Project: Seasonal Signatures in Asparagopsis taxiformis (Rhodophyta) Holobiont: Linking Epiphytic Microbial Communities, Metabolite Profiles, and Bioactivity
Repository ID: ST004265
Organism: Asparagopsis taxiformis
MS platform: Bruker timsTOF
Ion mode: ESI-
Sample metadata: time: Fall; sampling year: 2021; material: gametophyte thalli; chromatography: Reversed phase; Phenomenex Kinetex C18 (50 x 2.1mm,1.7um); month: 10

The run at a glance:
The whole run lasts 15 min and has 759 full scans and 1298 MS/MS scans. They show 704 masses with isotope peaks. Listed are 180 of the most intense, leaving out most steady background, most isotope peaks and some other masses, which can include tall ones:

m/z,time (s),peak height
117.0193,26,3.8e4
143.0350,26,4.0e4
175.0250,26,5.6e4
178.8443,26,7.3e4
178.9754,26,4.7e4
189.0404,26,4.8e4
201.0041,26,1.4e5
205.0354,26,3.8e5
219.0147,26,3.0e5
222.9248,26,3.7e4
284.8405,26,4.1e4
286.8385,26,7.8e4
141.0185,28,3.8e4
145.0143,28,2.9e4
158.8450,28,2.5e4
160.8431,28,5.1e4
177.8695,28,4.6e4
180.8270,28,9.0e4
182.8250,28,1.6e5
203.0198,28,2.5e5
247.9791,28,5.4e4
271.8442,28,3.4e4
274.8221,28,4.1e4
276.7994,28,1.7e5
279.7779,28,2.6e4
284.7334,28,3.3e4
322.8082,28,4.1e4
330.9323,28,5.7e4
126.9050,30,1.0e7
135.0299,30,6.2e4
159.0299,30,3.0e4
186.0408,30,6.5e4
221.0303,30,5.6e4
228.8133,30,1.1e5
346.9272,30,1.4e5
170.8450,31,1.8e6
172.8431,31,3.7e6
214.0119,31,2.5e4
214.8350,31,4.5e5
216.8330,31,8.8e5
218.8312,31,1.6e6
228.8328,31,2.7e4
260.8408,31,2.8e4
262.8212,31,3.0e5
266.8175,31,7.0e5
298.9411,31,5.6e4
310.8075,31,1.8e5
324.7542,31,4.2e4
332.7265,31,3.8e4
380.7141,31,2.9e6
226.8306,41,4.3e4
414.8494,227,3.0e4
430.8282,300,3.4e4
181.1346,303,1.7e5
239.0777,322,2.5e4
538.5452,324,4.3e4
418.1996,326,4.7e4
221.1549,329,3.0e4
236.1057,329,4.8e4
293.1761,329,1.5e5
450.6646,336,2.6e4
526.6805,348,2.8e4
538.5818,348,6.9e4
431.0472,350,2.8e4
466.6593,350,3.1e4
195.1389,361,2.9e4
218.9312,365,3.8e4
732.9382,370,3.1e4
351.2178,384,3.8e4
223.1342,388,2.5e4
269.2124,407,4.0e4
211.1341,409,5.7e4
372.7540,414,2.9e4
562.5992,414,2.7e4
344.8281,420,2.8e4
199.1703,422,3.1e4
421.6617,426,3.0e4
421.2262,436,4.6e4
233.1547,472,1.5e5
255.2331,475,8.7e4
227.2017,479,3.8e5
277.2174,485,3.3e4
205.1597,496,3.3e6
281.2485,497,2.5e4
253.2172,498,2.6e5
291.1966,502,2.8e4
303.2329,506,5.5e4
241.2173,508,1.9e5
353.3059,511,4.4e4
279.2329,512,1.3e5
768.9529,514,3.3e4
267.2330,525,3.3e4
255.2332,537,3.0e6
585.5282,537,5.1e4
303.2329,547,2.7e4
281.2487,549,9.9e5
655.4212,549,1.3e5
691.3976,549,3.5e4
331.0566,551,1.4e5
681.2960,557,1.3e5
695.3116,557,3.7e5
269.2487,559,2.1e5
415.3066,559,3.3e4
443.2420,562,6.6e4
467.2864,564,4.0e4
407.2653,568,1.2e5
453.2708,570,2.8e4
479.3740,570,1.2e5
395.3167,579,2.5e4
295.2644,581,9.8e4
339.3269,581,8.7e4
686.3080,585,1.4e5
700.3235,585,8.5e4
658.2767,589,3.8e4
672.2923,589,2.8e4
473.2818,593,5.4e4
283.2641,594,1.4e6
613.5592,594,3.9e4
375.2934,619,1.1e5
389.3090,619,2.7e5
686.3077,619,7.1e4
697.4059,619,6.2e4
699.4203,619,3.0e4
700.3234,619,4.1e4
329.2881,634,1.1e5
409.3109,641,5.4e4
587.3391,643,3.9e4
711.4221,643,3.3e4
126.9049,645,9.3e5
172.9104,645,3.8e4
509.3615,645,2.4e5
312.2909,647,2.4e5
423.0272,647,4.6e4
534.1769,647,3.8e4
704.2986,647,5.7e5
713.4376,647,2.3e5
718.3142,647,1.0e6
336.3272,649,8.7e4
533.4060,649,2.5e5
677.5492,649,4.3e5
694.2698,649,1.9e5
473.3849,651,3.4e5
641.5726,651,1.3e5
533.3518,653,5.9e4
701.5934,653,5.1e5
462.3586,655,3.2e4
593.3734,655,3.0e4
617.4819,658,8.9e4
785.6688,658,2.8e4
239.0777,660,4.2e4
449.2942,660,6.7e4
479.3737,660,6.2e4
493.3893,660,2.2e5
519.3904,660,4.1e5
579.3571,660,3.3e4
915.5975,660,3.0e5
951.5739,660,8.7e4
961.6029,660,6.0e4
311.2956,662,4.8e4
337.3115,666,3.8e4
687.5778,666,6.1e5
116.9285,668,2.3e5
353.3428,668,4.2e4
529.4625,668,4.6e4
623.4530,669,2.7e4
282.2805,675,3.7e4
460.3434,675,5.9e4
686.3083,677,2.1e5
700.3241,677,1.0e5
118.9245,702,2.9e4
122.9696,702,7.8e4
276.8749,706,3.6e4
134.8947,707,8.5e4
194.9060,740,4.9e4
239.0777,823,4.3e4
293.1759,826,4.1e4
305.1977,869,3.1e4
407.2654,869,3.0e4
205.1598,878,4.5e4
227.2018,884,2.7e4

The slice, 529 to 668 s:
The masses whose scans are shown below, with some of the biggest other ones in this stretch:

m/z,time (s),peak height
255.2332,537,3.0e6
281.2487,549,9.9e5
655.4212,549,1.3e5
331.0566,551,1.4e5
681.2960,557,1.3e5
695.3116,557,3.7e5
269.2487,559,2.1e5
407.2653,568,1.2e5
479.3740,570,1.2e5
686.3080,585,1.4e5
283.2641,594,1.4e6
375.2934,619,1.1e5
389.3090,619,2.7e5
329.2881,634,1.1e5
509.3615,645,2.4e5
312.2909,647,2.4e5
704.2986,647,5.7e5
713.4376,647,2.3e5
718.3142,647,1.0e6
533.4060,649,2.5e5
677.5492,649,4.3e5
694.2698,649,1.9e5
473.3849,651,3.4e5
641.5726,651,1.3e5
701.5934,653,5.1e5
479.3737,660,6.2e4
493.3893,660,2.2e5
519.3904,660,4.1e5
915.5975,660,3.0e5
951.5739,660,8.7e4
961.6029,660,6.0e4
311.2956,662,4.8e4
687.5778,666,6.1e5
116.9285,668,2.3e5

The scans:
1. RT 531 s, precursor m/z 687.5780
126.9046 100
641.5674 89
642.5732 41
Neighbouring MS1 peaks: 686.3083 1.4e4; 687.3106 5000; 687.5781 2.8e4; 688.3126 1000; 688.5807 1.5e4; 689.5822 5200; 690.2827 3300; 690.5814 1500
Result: Tentative composition C40H79O8-. This scan alone may not settle the call. Some main peaks are unassigned, so the spectrum may be mixed.

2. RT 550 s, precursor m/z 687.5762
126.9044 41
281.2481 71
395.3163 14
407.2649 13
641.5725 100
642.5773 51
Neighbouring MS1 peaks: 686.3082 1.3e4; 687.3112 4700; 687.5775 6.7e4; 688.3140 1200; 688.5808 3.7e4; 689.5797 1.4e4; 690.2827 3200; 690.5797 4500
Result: Reads as inorganic or metal-containing ion. Confidence 0.80.

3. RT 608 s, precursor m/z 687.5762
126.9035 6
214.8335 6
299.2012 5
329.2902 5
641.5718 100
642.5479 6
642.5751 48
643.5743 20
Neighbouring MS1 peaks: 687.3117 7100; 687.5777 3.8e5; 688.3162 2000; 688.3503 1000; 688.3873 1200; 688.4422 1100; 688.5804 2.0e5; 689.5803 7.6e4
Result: Reads as inorganic or metal-containing ion. Confidence 0.80.

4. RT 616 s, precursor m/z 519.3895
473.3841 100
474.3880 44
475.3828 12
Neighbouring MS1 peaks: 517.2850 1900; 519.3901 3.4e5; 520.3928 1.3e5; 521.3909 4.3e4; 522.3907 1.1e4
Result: The ion is C28H55O8-. This scan alone may not settle the call. Confidence 0.96.
Peak assignments:
473.3841 C27H53O6- loss of CH2O2

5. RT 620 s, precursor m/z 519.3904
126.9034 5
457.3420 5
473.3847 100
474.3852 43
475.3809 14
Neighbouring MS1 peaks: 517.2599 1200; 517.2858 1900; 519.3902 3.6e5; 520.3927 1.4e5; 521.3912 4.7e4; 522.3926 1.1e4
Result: The ion is C28H55O8-. This scan alone may not settle the call. Confidence 0.92.
Peak assignments:
473.3847 C27H53O6- loss of CH2O2

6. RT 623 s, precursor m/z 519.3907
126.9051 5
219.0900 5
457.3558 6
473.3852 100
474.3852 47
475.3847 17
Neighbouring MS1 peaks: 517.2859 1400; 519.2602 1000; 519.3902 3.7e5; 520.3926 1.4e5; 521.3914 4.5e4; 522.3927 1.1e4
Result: Tentative composition C28H55O8-. This scan alone may not settle the call. Confidence 0.88.
Peak assignments:
473.3852 C27H53O6- loss of CH2O2

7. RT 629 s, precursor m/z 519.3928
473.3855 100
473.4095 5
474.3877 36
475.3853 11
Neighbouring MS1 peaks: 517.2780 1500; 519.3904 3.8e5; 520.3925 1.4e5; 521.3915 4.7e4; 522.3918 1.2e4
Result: The ion is C28H55O8-. This scan alone may not settle the call. Confidence 0.96.
Peak assignments:
473.3855 C27H53O6- loss of CH2O2

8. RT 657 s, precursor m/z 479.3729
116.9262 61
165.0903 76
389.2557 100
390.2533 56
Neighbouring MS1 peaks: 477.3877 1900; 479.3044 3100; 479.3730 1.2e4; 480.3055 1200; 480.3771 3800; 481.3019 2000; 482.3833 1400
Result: Tentative composition C29H51O5-. This scan alone may not settle the call. Some main peaks are unassigned, so the spectrum may be mixed.

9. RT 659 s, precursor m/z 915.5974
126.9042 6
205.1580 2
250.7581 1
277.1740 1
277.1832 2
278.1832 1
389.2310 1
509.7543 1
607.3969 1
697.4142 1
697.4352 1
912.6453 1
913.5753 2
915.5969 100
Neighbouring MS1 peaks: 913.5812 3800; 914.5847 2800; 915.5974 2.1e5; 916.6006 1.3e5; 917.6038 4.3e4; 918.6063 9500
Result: Tentative composition C56H83O10-. This scan alone may not settle the call.

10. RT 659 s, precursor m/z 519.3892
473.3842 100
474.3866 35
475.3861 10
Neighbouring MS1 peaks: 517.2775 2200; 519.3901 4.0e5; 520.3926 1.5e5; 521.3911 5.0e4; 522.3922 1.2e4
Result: Tentative composition C28H55O8-. Confidence 0.72.
Peak assignments:
473.3842 C27H53O6- loss of CH2O2

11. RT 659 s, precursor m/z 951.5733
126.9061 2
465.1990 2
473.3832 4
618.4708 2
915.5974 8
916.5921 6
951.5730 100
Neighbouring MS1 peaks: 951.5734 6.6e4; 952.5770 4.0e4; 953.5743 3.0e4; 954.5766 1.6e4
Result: Comes out with scan 9, and together they fit one molecule, C56H84O10, as [M-H]- there and [M+Cl]- here. The ion is then C56H84ClO10-.
Peak assignments:
465.1990 C32H30ClO-
473.3832 C27H53O6-
915.5974 C56H83O10- loss of HCl
951.5730 precursor

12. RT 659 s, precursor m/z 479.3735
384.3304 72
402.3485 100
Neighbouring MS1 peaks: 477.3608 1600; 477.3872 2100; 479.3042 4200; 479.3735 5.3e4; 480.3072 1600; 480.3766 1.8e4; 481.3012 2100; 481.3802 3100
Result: Tentative composition C29H51O5-. This scan alone may not settle the call.

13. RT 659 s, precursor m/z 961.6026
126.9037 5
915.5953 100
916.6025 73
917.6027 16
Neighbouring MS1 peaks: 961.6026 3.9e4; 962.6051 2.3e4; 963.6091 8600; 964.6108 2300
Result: Comes out with scan 11, and together they fit one molecule, C56H84O10, as [M+Cl]- there and [M+HCOO]- here. Going by this scan only: Tentative composition C50H90O15P-. Confidence 0.59.
Peak assignments:
915.5953 C49H88O13P- loss of CH2O2
916.6025 C49H89O13P-•

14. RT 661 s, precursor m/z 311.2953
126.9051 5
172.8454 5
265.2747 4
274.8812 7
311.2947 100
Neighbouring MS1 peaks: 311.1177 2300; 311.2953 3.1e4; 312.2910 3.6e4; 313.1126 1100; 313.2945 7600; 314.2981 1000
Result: Tentative composition C20H39O2-.

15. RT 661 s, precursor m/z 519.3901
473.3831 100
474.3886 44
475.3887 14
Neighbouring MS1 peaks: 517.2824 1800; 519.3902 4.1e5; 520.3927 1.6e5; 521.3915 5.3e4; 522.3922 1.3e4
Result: Tentative composition C28H55O8-. This scan alone may not settle the call. Confidence 0.82.
Peak assignments:
473.3831 C27H53O6- loss of CH2O2

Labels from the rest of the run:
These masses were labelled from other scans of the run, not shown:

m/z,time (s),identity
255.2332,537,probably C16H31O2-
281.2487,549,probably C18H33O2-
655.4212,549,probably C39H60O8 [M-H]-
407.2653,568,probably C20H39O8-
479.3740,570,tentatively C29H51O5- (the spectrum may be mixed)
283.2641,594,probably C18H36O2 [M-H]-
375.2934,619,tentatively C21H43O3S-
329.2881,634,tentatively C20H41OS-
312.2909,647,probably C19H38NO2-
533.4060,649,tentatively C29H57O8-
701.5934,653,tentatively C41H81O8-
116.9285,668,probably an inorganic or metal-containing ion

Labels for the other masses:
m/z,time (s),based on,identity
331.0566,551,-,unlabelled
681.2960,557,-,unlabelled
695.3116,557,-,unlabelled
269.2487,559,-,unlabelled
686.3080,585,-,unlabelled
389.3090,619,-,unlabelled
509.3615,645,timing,probably [M+Cl]- of the molecule that gives 533.4060 (tentatively C27H54O6)
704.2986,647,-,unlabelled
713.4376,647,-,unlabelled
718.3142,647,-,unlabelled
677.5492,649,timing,probably [M+Cl]- of the molecule that gives 701.5934 (tentatively C39H78O6)
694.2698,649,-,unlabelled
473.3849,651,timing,probably [M-H]- of the molecule that gives 533.4060 (tentatively C27H54O6)
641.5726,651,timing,probably [M-H]- of the molecule that gives 701.5934 (tentatively C39H78O6)
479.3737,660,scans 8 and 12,tentatively C29H51O5- (the spectrum may be mixed)
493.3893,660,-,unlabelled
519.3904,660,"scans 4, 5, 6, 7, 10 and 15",probably C28H55O8-
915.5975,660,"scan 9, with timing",probably [M-H]- of the molecule that gives 951.5739 (C56H84O10)
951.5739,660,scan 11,probably C56H84O10 [M+Cl]-
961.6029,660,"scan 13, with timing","tentatively C50H90O15P-, though it may just be [M+HCOO]- of the molecule that gives 951.5739 (C56H84O10)"
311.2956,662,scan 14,tentatively C20H39O2-
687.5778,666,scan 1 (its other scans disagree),tentatively C40H79O8- (the spectrum may be mixed)

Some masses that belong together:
- At 649 s, 3 masses probably come from one molecule, C27H54O6: 533.4060 [M+CH3COO]-, 473.3849 [M-H]- and 509.3615 [M+Cl]-.
- At 653 s, 3 masses probably come from one molecule, C39H78O6: 701.5934 [M+CH3COO]-, 641.5726 [M-H]- and 677.5492 [M+Cl]-.
- At 660 s, 2 masses probably come from one molecule, C56H84O10: 951.5739 [M+Cl]- and 915.5975 [M-H]-.